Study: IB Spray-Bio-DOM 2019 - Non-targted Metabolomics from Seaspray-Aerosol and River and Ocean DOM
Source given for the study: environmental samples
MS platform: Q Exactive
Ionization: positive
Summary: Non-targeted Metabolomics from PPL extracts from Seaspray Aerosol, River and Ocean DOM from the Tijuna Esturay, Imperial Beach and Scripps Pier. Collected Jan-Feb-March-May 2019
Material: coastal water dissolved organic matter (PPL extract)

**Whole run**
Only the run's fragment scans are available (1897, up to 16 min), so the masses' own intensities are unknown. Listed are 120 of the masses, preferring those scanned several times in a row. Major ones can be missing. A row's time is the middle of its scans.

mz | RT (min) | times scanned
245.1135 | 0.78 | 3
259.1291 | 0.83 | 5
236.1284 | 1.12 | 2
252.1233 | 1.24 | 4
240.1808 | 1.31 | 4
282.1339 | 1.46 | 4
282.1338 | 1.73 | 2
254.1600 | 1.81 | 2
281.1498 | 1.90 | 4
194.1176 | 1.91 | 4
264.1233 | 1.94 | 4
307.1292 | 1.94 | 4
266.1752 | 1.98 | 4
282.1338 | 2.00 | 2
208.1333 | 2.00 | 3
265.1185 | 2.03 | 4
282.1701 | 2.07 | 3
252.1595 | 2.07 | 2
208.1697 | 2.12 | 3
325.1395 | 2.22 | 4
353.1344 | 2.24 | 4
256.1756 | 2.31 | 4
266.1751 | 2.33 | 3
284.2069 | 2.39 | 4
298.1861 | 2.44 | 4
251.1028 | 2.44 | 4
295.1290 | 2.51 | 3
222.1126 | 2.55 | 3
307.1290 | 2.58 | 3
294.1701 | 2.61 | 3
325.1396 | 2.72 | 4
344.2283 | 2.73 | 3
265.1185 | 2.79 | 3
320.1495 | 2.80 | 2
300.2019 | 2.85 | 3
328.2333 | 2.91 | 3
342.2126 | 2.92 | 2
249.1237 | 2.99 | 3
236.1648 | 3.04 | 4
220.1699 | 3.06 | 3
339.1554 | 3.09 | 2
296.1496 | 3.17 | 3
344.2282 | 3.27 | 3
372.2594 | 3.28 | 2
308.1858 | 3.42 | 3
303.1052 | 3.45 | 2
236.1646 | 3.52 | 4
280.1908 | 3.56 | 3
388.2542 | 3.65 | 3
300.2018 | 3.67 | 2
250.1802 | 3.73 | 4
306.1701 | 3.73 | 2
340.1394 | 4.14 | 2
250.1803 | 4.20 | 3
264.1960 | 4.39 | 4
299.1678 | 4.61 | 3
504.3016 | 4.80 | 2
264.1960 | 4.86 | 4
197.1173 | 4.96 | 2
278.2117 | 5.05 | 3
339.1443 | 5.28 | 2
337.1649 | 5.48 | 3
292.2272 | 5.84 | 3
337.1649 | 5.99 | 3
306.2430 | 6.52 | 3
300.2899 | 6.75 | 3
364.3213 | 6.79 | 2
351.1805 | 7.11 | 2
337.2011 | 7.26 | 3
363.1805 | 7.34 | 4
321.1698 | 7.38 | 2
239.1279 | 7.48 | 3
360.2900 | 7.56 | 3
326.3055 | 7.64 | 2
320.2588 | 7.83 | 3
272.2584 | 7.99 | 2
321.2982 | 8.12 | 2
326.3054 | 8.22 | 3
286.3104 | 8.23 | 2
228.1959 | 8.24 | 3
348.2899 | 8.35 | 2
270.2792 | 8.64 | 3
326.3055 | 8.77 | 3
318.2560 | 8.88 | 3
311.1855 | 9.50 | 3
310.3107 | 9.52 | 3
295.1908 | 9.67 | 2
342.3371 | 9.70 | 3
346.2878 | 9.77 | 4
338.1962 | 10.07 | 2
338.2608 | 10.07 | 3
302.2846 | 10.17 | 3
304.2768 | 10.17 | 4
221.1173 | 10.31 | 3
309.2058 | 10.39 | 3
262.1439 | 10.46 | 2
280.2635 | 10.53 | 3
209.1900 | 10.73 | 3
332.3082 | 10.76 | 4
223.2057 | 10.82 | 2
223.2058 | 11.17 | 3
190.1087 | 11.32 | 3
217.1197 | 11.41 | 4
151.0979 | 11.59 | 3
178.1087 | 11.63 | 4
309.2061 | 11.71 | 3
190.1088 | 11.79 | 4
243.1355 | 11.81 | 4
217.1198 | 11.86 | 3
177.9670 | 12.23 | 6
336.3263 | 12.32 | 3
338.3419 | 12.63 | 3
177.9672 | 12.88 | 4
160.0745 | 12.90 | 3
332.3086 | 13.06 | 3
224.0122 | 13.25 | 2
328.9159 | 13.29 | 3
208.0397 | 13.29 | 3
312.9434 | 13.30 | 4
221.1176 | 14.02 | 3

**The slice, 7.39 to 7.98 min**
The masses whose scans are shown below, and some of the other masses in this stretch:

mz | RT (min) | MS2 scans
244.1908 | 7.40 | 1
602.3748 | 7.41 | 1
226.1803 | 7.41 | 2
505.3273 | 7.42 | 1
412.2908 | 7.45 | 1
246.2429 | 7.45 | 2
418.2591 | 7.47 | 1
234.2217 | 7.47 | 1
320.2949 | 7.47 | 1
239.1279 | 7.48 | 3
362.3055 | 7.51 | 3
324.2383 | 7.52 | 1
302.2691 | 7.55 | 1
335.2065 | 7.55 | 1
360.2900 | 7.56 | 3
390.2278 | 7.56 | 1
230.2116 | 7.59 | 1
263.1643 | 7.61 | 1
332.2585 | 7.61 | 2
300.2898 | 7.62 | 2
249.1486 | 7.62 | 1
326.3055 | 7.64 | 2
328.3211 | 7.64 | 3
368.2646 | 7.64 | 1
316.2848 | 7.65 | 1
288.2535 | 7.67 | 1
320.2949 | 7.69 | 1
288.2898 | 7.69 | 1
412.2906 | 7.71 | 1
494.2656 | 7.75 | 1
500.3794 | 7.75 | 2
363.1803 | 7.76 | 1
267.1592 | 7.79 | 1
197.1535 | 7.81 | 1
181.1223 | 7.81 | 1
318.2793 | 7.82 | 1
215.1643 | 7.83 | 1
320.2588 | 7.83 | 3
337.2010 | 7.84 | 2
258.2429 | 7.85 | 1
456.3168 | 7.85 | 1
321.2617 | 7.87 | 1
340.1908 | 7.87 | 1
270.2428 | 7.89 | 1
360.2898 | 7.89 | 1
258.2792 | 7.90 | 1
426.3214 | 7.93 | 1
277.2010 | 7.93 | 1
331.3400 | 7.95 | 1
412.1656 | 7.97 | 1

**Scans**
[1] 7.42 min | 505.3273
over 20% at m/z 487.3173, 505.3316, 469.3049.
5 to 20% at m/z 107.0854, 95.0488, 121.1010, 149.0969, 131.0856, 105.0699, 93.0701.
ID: Ion formula C28H45N2O6+; adduct and structure open.
Peak formulas, by exact mass: 505.3316 C28H45N2O6+ precursor; 487.3173 C28H43N2O5+ loss of H2O; 149.0969 C10H13O+; 131.0856 C10H11+; 121.1010 C9H13+; 107.0854 C8H11+; 105.0699 C8H9+; 95.0488 C6H7O+; 93.0701 C7H9+

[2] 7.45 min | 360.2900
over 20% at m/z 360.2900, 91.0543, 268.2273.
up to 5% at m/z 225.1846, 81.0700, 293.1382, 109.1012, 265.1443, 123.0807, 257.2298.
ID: C23H38NO2+; most likely C23H38NO2 as [M]+. No structure assigned. Likely class: Benzene and substituted derivatives.
Peak formulas, by exact mass: 360.2900 C23H38NO2+ precursor; 268.2273 C16H30NO2+ loss of C7H8; 225.1846 C14H25O2+; 123.0807 C8H11O+; 109.1012 C8H13+; 91.0543 C7H7+; 81.0700 C6H9+

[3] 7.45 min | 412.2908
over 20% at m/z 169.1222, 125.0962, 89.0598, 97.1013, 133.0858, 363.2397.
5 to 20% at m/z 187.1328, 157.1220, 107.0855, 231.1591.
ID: C19H42NO8+; most likely C19H38O8 as [M+NH4]+. No structure assigned. Likely class: Fatty Acyls.
Peak formulas, by exact mass: 187.1328 C10H19O3+; 169.1222 C10H17O2+; 157.1220 C9H17O2+; 133.0858 C6H13O3+; 125.0962 C8H13O+; 107.0855 C8H11+; 97.1013 C7H13+; 89.0598 C4H9O2+

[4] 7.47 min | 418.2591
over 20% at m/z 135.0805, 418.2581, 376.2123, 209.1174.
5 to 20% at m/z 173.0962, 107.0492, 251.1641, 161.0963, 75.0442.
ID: Ion formula C24H36NO5+; adduct and structure open. Likely class: Benzene and substituted derivatives.
Peak formulas, by exact mass: 418.2581 C24H36NO5+ precursor; 376.2123 C21H30NO5+ loss of C3H6; 251.1641 C15H23O3+; 209.1174 C12H17O3+; 173.0962 C12H13O+; 161.0963 C11H13O+; 135.0805 C9H11O+; 107.0492 C7H7O+; 75.0442 C3H7O2+

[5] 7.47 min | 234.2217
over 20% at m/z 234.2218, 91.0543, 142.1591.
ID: C16H28N+; most likely C16H27N as [M+H]+. No structure assigned. Likely class: Benzene and substituted derivatives.
Peak formulas, by exact mass: 234.2218 C16H28N+ precursor; 142.1591 C9H20N+ loss of C7H8; 91.0543 C7H7+
Chance of each structure: N-benzyl-N-methyloctan-1-amine, CCCCCCCCN(C)Cc1ccccc1 as [M+H]+ 0.29; benzyl(tripropyl)azanium, CCC[N+](CCC)(CCC)Cc1ccccc1 as [M]+ 0.11; N-benzylnonan-1-amine, CCCCCCCCCNCc1ccccc1 as [M+H]+ 0.08; not listed 0.52

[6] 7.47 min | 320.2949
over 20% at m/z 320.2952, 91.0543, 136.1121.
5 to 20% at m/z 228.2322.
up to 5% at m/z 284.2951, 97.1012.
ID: C21H38NO+; most likely C21H38NO as [M]+. No structure assigned. Likely class: Benzene and substituted derivatives.
Peak formulas, by exact mass: 320.2952 C21H38NO+ precursor; 228.2322 C14H30NO+ loss of C7H8; 136.1121 C9H14N+; 97.1012 C7H13+; 91.0543 C7H7+
Chance of each structure for C21H38NO [M]+: CCCCCCCCCCCC(O)[N+](C)(C)Cc1ccccc1 (in silico) 0.19; benzyl-(1-hydroxydodecan-2-yl)-dimethylazanium, CCCCCCCCCCC(CO)[N+](C)(C)Cc1ccccc1 0.06; not listed 0.75

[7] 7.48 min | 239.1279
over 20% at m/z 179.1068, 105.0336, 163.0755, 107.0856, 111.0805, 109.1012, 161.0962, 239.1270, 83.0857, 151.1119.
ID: C13H19O4+; most likely C13H18O4 as [M+H]+. No structure assigned. Likely class: Benzene and substituted derivatives.
Peak formulas, by exact mass: 239.1270 C13H19O4+ precursor; 179.1068 C11H15O2+ loss of C2H4O2; 163.0755 C10H11O2+ loss of C3H8O2; 161.0962 C11H13O+ loss of C2H6O3; 151.1119 C10H15O+ loss of C3H4O3; 111.0805 C7H11O+; 109.1012 C8H13+; 107.0856 C8H11+; 105.0336 C7H5O+; 83.0857 C6H11+

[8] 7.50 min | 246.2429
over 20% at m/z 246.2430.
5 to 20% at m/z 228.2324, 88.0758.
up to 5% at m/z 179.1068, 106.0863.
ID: Ion formula C14H32NO2+; adduct and structure open.
Peak formulas, by exact mass: 246.2430 C14H32NO2+ precursor; 228.2324 C14H30NO+ loss of H2O; 106.0863 C4H12NO2+; 88.0758 C4H10NO+
Chance of each structure: Myristic acid, CCCCCCCCCCCCCC(=O)O as [M+NH4]+ 0.26; CCCCCCCCCCOCC(O)CNC as [M+H]+ (in silico) 0.04; not listed 0.70

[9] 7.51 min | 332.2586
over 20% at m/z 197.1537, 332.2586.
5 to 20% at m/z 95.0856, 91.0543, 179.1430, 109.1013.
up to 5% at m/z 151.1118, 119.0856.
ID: Ion formula C21H34NO2+; adduct and structure open. Likely class: Benzene and substituted derivatives.
Peak formulas, by exact mass: 332.2586 C21H34NO2+ precursor; 197.1537 C12H21O2+; 179.1430 C12H19O+; 151.1118 C10H15O+; 119.0856 C9H11+; 109.1013 C8H13+; 95.0856 C7H11+; 91.0543 C7H7+

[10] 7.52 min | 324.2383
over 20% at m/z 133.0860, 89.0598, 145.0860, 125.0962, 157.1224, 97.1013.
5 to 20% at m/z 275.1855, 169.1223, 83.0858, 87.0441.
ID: C15H34NO6+; most likely C15H30O6 as [M+NH4]+. No structure assigned.
Peak formulas, by exact mass: 275.1855 C14H27O5+; 169.1223 C10H17O2+; 157.1224 C9H17O2+; 145.0860 C7H13O3+; 133.0860 C6H13O3+; 125.0962 C8H13O+; 97.1013 C7H13+; 89.0598 C4H9O2+; 87.0441 C4H7O2+; 83.0858 C6H11+

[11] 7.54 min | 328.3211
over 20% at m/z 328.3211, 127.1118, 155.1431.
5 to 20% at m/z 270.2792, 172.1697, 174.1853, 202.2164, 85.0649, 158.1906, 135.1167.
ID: Ion formula C20H42NO2+; adduct and structure open.
Peak formulas, by exact mass: 328.3211 C20H42NO2+ precursor; 270.2792 C17H36NO+ loss of C3H6O; 202.2164 C12H28NO+; 174.1853 C10H24NO+; 172.1697 C10H22NO+; 158.1906 C10H24N+; 155.1431 C10H19O+; 135.1167 C10H15+; 127.1118 C8H15O+; 85.0649 C5H9O+

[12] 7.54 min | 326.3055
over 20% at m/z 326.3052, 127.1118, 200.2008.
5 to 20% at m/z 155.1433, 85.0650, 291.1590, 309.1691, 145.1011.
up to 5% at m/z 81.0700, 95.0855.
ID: Ion formula C20H40NO2+; adduct and structure open.
Peak formulas, by exact mass: 326.3052 C20H40NO2+ precursor; 200.2008 C12H26NO+; 155.1433 C10H19O+; 145.1011 C11H13+; 127.1118 C8H15O+; 95.0855 C7H11+; 85.0650 C5H9O+; 81.0700 C6H9+

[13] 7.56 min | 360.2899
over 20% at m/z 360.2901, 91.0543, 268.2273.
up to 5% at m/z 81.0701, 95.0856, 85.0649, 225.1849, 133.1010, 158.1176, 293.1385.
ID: C23H38NO2+; most likely C23H38NO2 as [M]+. No structure assigned. Likely class: Benzene and substituted derivatives.
Peak formulas, by exact mass: 360.2901 C23H38NO2+ precursor; 268.2273 C16H30NO2+ loss of C7H8; 225.1849 C14H25O2+; 158.1176 C8H16NO2+; 133.1010 C10H13+; 95.0856 C7H11+; 91.0543 C7H7+; 85.0649 C5H9O+; 81.0701 C6H9+

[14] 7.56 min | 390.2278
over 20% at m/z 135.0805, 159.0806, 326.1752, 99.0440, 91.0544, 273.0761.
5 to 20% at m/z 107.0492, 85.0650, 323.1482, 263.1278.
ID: Ion formula C22H32NO5+; adduct and structure open.
Peak formulas, by exact mass: 326.1752 C20H24NO3+; 263.1278 C15H19O4+; 159.0806 C11H11O+; 135.0805 C9H11O+; 107.0492 C7H7O+; 99.0440 C5H7O2+; 91.0544 C7H7+; 85.0650 C5H9O+

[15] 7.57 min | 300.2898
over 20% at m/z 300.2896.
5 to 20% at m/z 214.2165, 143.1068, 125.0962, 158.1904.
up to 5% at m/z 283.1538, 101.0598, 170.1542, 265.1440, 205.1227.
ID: Ion formula C18H38NO2+; adduct and structure open.
Peak formulas, by exact mass: 300.2896 C18H38NO2+ precursor; 214.2165 C13H28NO+ loss of C5H10O; 170.1542 C10H20NO+; 158.1904 C10H24N+; 143.1068 C8H15O2+; 125.0962 C8H13O+; 101.0598 C5H9O2+
Chance of each structure for C18H38NO2 [M]+: CCCCCCCC[N+](C)(C)CCCCCCCC(=O)O (in silico) 0.12; not listed 0.88

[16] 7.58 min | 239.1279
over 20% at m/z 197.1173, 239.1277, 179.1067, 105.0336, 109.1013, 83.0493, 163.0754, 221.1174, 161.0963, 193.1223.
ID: C13H19O4+; most likely C13H18O4 as [M+H]+. No structure assigned.
Peak formulas, by exact mass: 239.1277 C13H19O4+ precursor; 221.1174 C13H17O3+ loss of H2O; 197.1173 C11H17O3+ loss of C2H2O; 193.1223 C12H17O2+ loss of CH2O2; 179.1067 C11H15O2+ loss of C2H4O2; 163.0754 C10H11O2+ loss of C3H8O2; 161.0963 C11H13O+ loss of C2H6O3; 109.1013 C8H13+; 105.0336 C7H5O+; 83.0493 C5H7O+

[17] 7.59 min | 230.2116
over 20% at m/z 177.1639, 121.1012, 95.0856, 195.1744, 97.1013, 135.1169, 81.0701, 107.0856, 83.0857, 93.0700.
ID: Ion formula C13H28NO2+; adduct and structure open. Likely class: Fatty Acyls.
Peak formulas, by exact mass: 195.1744 C13H23O+ loss of H2O + NH3; 177.1639 C13H21+ loss of 2 H2O + NH3; 135.1169 C10H15+; 121.1012 C9H13+; 107.0856 C8H11+; 97.1013 C7H13+; 95.0856 C7H11+; 93.0700 C7H9+; 83.0857 C6H11+; 81.0701 C6H9+

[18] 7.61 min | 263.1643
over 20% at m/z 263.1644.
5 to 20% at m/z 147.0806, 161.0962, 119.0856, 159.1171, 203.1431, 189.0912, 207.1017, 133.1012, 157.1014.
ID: Ion formula C16H23O3+; adduct and structure open.
Peak formulas, by exact mass: 263.1644 C16H23O3+ precursor; 207.1017 C12H15O3+ loss of C4H8; 203.1431 C14H19O+ loss of C2H4O2; 189.0912 C12H13O2+ loss of C4H10O; 161.0962 C11H13O+; 159.1171 C12H15+; 157.1014 C12H13+; 147.0806 C10H11O+; 133.1012 C10H13+; 119.0856 C9H11+

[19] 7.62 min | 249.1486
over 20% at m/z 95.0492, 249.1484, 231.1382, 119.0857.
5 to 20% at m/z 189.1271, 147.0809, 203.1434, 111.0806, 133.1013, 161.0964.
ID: C15H21O3+; most likely C15H20O3 as [M+H]+. No structure assigned.
Peak formulas, by exact mass: 249.1484 C15H21O3+ precursor; 231.1382 C15H19O2+ loss of H2O; 203.1434 C14H19O+ loss of CH2O2; 189.1271 C13H17O+ loss of C2H4O2; 161.0964 C11H13O+ loss of C4H8O2; 147.0809 C10H11O+; 133.1013 C10H13+; 119.0857 C9H11+; 111.0806 C7H11O+; 95.0492 C6H7O+

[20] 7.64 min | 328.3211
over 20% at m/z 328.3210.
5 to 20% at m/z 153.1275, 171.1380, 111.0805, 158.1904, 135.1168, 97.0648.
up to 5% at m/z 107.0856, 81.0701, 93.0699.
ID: Best ion formula, uncertain: C20H42NO2+.
Peak formulas, by exact mass: 328.3210 C20H42NO2+ precursor; 171.1380 C10H19O2+; 158.1904 C10H24N+; 153.1275 C10H17O+; 135.1168 C10H15+; 111.0805 C7H11O+; 107.0856 C8H11+; 97.0648 C6H9O+; 93.0699 C7H9+; 81.0701 C6H9+

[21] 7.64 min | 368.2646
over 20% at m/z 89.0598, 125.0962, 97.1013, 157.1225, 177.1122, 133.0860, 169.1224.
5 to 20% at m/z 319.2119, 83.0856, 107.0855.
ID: C17H38NO7+; most likely C17H34O7 as [M+NH4]+. No structure assigned.
Peak formulas, by exact mass: 319.2119 C16H31O6+; 177.1122 C8H17O4+; 169.1224 C10H17O2+; 157.1225 C9H17O2+; 133.0860 C6H13O3+; 125.0962 C8H13O+; 107.0855 C8H11+; 97.1013 C7H13+; 89.0598 C4H9O2+; 83.0856 C6H11+

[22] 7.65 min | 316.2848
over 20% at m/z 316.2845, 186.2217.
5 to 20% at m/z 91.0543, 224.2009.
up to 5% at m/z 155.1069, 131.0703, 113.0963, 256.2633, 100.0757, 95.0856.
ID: Best ion formula, uncertain: C18H38NO3+.
Peak formulas, by exact mass: 316.2845 C18H38NO3+ precursor; 256.2633 C16H34NO+ loss of C2H4O2; 186.2217 C12H28N+; 155.1069 C9H15O2+; 131.0703 C6H11O3+; 113.0963 C7H13O+; 100.0757 C5H10NO+; 95.0856 C7H11+; 91.0543 C7H7+

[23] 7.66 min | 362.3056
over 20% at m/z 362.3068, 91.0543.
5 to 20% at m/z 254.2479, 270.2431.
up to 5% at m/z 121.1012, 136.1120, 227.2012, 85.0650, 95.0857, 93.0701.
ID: Ion formula C23H40NO2+; adduct and structure open. Likely class: Benzene and substituted derivatives.
Peak formulas, by exact mass: 362.3068 C23H40NO2+ precursor; 270.2431 C16H32NO2+ loss of C7H8; 254.2479 C16H32NO+; 227.2012 C14H27O2+; 136.1120 C9H14N+; 121.1012 C9H13+; 95.0857 C7H11+; 93.0701 C7H9+; 91.0543 C7H7+; 85.0650 C5H9O+

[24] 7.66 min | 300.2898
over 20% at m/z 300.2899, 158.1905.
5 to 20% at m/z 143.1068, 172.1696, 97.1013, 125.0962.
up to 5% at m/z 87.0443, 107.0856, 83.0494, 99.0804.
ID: C18H38NO2+; most likely C18H38NO2 as [M]+. No structure assigned.
Peak formulas, by exact mass: 300.2899 C18H38NO2+ precursor; 172.1696 C10H22NO+; 158.1905 C10H24N+; 143.1068 C8H15O2+; 125.0962 C8H13O+; 107.0856 C8H11+; 99.0804 C6H11O+; 97.1013 C7H13+; 87.0443 C4H7O2+; 83.0494 C5H7O+
Chance of each structure for C18H38NO2 [M]+: CCCCCCCC[N+](C)(C)CCCCCCCC(=O)O (in silico) 0.10; not listed 0.90

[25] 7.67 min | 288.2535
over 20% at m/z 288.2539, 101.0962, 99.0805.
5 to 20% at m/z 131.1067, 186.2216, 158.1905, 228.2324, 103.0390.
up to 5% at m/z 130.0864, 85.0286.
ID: Ion formula C16H34NO3+; adduct and structure open.
Peak formulas, by exact mass: 288.2539 C16H34NO3+ precursor; 228.2324 C14H30NO+ loss of C2H4O2; 186.2216 C12H28N+; 158.1905 C10H24N+; 131.1067 C7H15O2+; 130.0864 C6H12NO2+; 103.0390 C4H7O3+; 101.0962 C6H13O+; 99.0805 C6H11O+; 85.0286 C4H5O2+

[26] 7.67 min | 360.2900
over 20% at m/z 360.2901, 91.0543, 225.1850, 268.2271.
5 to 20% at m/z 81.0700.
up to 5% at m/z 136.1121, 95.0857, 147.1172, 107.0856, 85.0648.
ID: C23H38NO2+; most likely C23H38NO2 as [M]+. No structure assigned. Likely class: Benzene and substituted derivatives.
Peak formulas, by exact mass: 360.2901 C23H38NO2+ precursor; 268.2271 C16H30NO2+ loss of C7H8; 225.1850 C14H25O2+; 147.1172 C11H15+; 136.1121 C9H14N+; 107.0856 C8H11+; 95.0857 C7H11+; 91.0543 C7H7+; 85.0648 C5H9O+; 81.0700 C6H9+

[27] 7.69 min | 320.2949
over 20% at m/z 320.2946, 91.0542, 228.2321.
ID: Ion formula C21H38NO+; adduct and structure open. Likely class: Benzene and substituted derivatives.
Peak formulas, by exact mass: 320.2946 C21H38NO+ precursor; 228.2321 C14H30NO+ loss of C7H8; 91.0542 C7H7+
Chance of each structure for C21H38NO [M]+: benzyl-(2-hydroxydodecyl)-dimethylazanium, CCCCCCCCCCC(O)C[N+](C)(C)Cc1ccccc1 0.18; benzyl-(12-hydroxydodecyl)-dimethylazanium, C[N+](C)(CCCCCCCCCCCCO)Cc1ccccc1 0.12; benzyl-(11-hydroxydodecyl)-dimethylazanium, CC(O)CCCCCCCCCC[N+](C)(C)Cc1ccccc1 0.05; not listed 0.65

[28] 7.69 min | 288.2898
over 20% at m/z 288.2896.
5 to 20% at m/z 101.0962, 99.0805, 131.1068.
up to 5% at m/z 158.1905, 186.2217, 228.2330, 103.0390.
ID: Ion formula C17H38NO2+; adduct and structure open.
Peak formulas, by exact mass: 288.2896 C17H38NO2+ precursor; 228.2330 C14H30NO+ loss of C3H8O; 186.2217 C12H28N+; 158.1905 C10H24N+; 131.1068 C7H15O2+; 101.0962 C6H13O+; 99.0805 C6H11O+

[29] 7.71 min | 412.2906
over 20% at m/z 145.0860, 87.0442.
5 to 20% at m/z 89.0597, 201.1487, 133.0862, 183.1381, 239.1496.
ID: C19H42NO8+; most likely C19H38O8 as [M+NH4]+. No structure assigned.
Peak formulas, by exact mass: 239.1496 C10H23O6+; 201.1487 C11H21O3+; 183.1381 C11H19O2+; 145.0860 C7H13O3+; 133.0862 C6H13O3+; 89.0597 C4H9O2+; 87.0442 C4H7O2+

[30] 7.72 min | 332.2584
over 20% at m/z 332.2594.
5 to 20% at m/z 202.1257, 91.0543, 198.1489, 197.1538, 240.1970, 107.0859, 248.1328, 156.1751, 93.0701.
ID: Best ion formula, uncertain: C21H34NO2+.
Peak formulas, by exact mass: 332.2594 C21H34NO2+ precursor; 198.1489 C11H20NO2+; 197.1538 C12H21O2+; 156.1751 C10H22N+; 107.0859 C8H11+; 93.0701 C7H9+; 91.0543 C7H7+

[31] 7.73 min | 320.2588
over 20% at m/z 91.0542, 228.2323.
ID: C20H34NO2+; most likely C20H34NO2 as [M]+. No structure assigned.
Peak formulas, by exact mass: 228.2323 C14H30NO+ loss of C6H4O; 91.0542 C7H7+
Chance of each structure for C20H34NO2 [M]+: C[N+](C)(CCCCCCCCCCC(=O)O)Cc1ccccc1 (in silico) 0.20; not listed 0.80

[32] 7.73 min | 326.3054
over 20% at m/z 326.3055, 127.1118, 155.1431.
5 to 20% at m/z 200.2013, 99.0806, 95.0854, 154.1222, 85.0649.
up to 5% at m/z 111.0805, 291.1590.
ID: Ion formula C20H40NO2+; adduct and structure open.
Peak formulas, by exact mass: 326.3055 C20H40NO2+ precursor; 200.2013 C12H26NO+; 155.1431 C10H19O+; 154.1222 C9H16NO+; 127.1118 C8H15O+; 111.0805 C7H11O+; 99.0806 C6H11O+; 95.0854 C7H11+; 85.0649 C5H9O+

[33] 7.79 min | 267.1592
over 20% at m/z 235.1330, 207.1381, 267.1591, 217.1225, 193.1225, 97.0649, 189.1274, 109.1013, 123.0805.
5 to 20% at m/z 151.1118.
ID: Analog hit: Methyl jasmonate | CCC=CCC1C(=O)CCC1CC(=O)OC | [M+H]+ | delta +42.0106 | +C2H2O. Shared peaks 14, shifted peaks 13. So [M+H]+ of C15H22O4. The formula is firmer than the structure.
Peak formulas, by exact mass: 267.1591 C15H23O4+ precursor; 235.1330 C14H19O3+ loss of CH4O; 217.1225 C14H17O2+; 207.1381 C13H19O2+ loss of C2H4O2; 193.1225 C12H17O2+ loss of C3H6O2; 189.1274 C13H17O+ loss of C2H6O3; 151.1118 C10H15O+; 123.0805 C8H11O+; 109.1013 C8H13+; 97.0649 C6H9O+

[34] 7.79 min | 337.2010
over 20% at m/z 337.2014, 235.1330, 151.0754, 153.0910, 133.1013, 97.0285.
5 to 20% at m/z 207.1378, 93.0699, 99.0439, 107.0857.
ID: Ion formula C19H29O5+; adduct and structure open.
Peak formulas, by exact mass: 337.2014 C19H29O5+ precursor; 235.1330 C14H19O3+; 207.1378 C13H19O2+; 153.0910 C9H13O2+; 151.0754 C9H11O2+; 133.1013 C10H13+; 107.0857 C8H11+; 99.0439 C5H7O2+; 97.0285 C5H5O2+; 93.0699 C7H9+

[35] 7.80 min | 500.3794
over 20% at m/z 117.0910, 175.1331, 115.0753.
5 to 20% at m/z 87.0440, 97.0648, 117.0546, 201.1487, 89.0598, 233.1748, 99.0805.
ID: [M+NH4]+ of C24H50O9, probably PPG (8), CC(O)COC(C)COC(C)COC(C)COC(C)COC(C)COC(C)COC(C)CO. Likely class: Organooxygen compounds.
Peak formulas, by exact mass: 233.1748 C12H25O4+; 201.1487 C11H21O3+; 175.1331 C9H19O3+; 117.0910 C6H13O2+; 117.0546 C5H9O3+; 115.0753 C6H11O2+; 99.0805 C6H11O+; 97.0648 C6H9O+; 89.0598 C4H9O2+; 87.0440 C4H7O2+
Chance of each structure for C24H50O9 [M+NH4]+: PPG (8), CC(O)COC(C)COC(C)COC(C)COC(C)COC(C)COC(C)COC(C)CO 0.73; OCCCOCCCOCCCOCCCOCCCOCCCOCCCOCCCO 0.05; CC(O)COC(C)COC(C)COC(C)COCC(C)OCC(C)OCC(C)OCC(C)O 0.04; not listed 0.18

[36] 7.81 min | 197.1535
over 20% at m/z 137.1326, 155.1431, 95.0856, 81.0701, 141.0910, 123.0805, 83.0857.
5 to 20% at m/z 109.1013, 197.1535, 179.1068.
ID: Ion formula C12H21O2+; adduct and structure open.
Peak formulas, by exact mass: 197.1535 C12H21O2+ precursor; 155.1431 C10H19O+ loss of C2H2O; 141.0910 C8H13O2+ loss of C4H8; 137.1326 C10H17+ loss of C2H4O2; 123.0805 C8H11O+ loss of C4H10O; 109.1013 C8H13+ loss of C4H8O2; 95.0856 C7H11+; 83.0857 C6H11+; 81.0701 C6H9+

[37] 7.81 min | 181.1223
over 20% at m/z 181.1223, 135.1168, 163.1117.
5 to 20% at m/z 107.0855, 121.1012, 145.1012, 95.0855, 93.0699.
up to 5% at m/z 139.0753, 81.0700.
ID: Putatively Dihydroactinidiolide (C11H16O2, [M+H]+): CC1(C)CCCC2(C)OC(=O)C=C12. Class: Benzofurans.
Peak formulas, by exact mass: 181.1223 C11H17O2+ precursor; 163.1117 C11H15O+ loss of H2O; 145.1012 C11H13+ loss of 2 H2O; 139.0753 C8H11O2+ loss of C3H6; 135.1168 C10H15+ loss of CH2O2; 121.1012 C9H13+ loss of C2H4O2; 107.0855 C8H11+ loss of C3H6O2; 95.0855 C7H11+ loss of C4H6O2; 93.0699 C7H9+ loss of C4H8O2; 81.0700 C6H9+

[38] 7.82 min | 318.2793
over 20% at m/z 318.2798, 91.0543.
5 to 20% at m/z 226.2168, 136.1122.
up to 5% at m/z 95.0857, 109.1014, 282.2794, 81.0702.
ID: C21H36NO+; most likely C21H36NO as [M]+. No structure assigned. This scan alone may not settle the call.
Peak formulas, by exact mass: 318.2798 C21H36NO+ precursor; 226.2168 C14H28NO+ loss of C7H8; 136.1122 C9H14N+; 109.1014 C8H13+; 95.0857 C7H11+; 91.0543 C7H7+; 81.0702 C6H9+
Chance of each structure for C21H36NO [M]+: CC(=O)CCCCCCCCCC[N+](C)(C)Cc1ccccc1 (in silico) 0.17; not listed 0.83

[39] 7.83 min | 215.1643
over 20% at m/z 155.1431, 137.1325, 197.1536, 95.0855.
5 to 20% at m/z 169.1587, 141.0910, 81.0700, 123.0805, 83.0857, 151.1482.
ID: C12H23O3+; most likely C12H22O3 as [M+H]+. No structure assigned.
Peak formulas, by exact mass: 197.1536 C12H21O2+ loss of H2O; 169.1587 C11H21O+ loss of CH2O2; 155.1431 C10H19O+ loss of C2H4O2; 151.1482 C11H19+ loss of CH2O2 + H2O; 141.0910 C8H13O2+ loss of C4H10O; 137.1325 C10H17+ loss of C2H6O3; 95.0855 C7H11+; 83.0857 C6H11+; 81.0700 C6H9+

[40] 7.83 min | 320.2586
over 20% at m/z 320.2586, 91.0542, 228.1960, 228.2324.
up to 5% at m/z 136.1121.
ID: C20H34NO2+; most likely C20H34NO2 as [M]+. No structure assigned.
Peak formulas, by exact mass: 320.2586 C20H34NO2+ precursor; 228.2324 C14H30NO+ loss of C6H4O; 228.1960 C13H26NO2+ loss of C7H8; 136.1121 C9H14N+; 91.0542 C7H7+
Chance of each structure for C20H34NO2 [M]+: C[N+](C)(CCCCCCCCCCC(=O)O)Cc1ccccc1 (in silico) 0.20; not listed 0.80

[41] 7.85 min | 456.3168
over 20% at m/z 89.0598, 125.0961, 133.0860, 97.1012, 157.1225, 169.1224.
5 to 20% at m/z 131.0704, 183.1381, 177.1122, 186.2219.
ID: C21H46NO9+; most likely C21H42O9 as [M+NH4]+. No structure assigned.
Peak formulas, by exact mass: 186.2219 C12H28N+; 183.1381 C11H19O2+; 177.1122 C8H17O4+; 169.1224 C10H17O2+; 157.1225 C9H17O2+; 133.0860 C6H13O3+; 131.0704 C6H11O3+; 125.0961 C8H13O+; 97.1012 C7H13+; 89.0598 C4H9O2+

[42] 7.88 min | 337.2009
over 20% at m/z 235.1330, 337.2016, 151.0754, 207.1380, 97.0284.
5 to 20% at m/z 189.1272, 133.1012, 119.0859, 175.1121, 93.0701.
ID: Ion formula C19H29O5+; adduct and structure open.
Peak formulas, by exact mass: 337.2016 C19H29O5+ precursor; 235.1330 C14H19O3+; 207.1380 C13H19O2+; 189.1272 C13H17O+; 175.1121 C12H15O+; 151.0754 C9H11O2+; 133.1012 C10H13+; 119.0859 C9H11+; 97.0284 C5H5O2+; 93.0701 C7H9+

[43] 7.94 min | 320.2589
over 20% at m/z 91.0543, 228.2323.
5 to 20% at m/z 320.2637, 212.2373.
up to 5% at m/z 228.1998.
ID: C20H34NO2+; most likely C20H34NO2 as [M]+. No structure assigned.
Peak formulas, by exact mass: 228.2323 C14H30NO+ loss of C6H4O; 212.2373 C14H30N+; 91.0543 C7H7+
Chance of each structure for C20H34NO2 [M]+: C[N+](C)(CCCCCCCCCCC(=O)O)Cc1ccccc1 (in silico) 0.20; not listed 0.80

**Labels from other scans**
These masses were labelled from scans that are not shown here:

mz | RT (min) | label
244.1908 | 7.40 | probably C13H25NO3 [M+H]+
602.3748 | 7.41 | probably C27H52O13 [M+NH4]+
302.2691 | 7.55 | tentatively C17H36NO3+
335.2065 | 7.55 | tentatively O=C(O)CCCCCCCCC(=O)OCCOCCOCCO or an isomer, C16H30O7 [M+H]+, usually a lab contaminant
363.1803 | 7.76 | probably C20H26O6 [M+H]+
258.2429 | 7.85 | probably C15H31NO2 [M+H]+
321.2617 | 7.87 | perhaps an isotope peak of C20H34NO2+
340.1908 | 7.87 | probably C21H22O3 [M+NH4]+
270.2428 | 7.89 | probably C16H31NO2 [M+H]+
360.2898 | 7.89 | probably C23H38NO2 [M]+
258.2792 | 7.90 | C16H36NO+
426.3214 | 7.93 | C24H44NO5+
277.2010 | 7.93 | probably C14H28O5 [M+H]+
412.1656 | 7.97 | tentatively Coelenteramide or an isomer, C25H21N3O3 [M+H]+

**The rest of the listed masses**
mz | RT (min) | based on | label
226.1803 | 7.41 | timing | probably [M+H-H2O]+ of the molecule that gives 244.1908 (C13H25NO3)
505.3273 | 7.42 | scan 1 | C28H45N2O6+
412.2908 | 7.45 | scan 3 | probably C19H38O8 [M+NH4]+
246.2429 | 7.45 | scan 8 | C14H32NO2+
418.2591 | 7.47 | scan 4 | C24H36NO5+
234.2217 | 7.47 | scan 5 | probably C16H27N [M+H]+
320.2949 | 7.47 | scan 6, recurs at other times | probably C21H38NO [M]+ (perhaps background, or a peak's tail)
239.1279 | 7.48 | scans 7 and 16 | probably C13H18O4 [M+H]+
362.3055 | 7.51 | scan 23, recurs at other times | C23H40NO2+ (perhaps background, or a peak's tail)
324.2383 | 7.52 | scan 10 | probably C15H30O6 [M+NH4]+
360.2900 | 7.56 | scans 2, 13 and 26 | probably C23H38NO2 [M]+
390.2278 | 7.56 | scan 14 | C22H32NO5+
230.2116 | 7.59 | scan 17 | C13H28NO2+
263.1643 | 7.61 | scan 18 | C16H23O3+
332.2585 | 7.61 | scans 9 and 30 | C21H34NO2+
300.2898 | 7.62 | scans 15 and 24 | probably C18H38NO2 [M]+
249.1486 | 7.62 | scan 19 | probably C15H20O3 [M+H]+
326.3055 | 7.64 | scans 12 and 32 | C20H40NO2+
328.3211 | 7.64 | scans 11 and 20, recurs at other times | C20H42NO2+ (perhaps background, or a peak's tail)
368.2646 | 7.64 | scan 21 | probably C17H34O7 [M+NH4]+
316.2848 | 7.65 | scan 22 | tentatively C18H38NO3+
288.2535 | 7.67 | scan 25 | C16H34NO3+
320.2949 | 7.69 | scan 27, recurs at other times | C21H38NO+ (perhaps background, or a peak's tail)
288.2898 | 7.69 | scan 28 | C17H38NO2+
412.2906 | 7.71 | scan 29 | probably C19H38O8 [M+NH4]+
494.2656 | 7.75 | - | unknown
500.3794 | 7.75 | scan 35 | likely PPG (8), C24H50O9 [M+NH4]+, usually a lab contaminant
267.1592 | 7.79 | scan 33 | probably C15H22O4 [M+H]+
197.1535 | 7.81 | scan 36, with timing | probably [M+H-H2O]+ of the molecule that gives 215.1643 (C12H22O3)
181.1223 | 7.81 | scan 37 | putatively Dihydroactinidiolide, C11H16O2 [M+H]+
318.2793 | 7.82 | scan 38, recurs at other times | probably C21H36NO [M]+ (perhaps background, or a peak's tail)
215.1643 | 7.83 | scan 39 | probably C12H22O3 [M+H]+
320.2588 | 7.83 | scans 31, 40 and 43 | probably C20H34NO2 [M]+
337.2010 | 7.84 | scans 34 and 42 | C19H29O5+
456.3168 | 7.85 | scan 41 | probably C21H42O9 [M+NH4]+
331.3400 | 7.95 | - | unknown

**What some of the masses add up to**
- At 7.40 min, 2 masses probably come from one molecule, C13H25NO3: 244.1908 [M+H]+ and 226.1803 [M+H-H2O]+.
- At 7.83 min, 2 masses probably come from one molecule, C12H22O3: 215.1643 [M+H]+ and 197.1535 [M+H-H2O]+.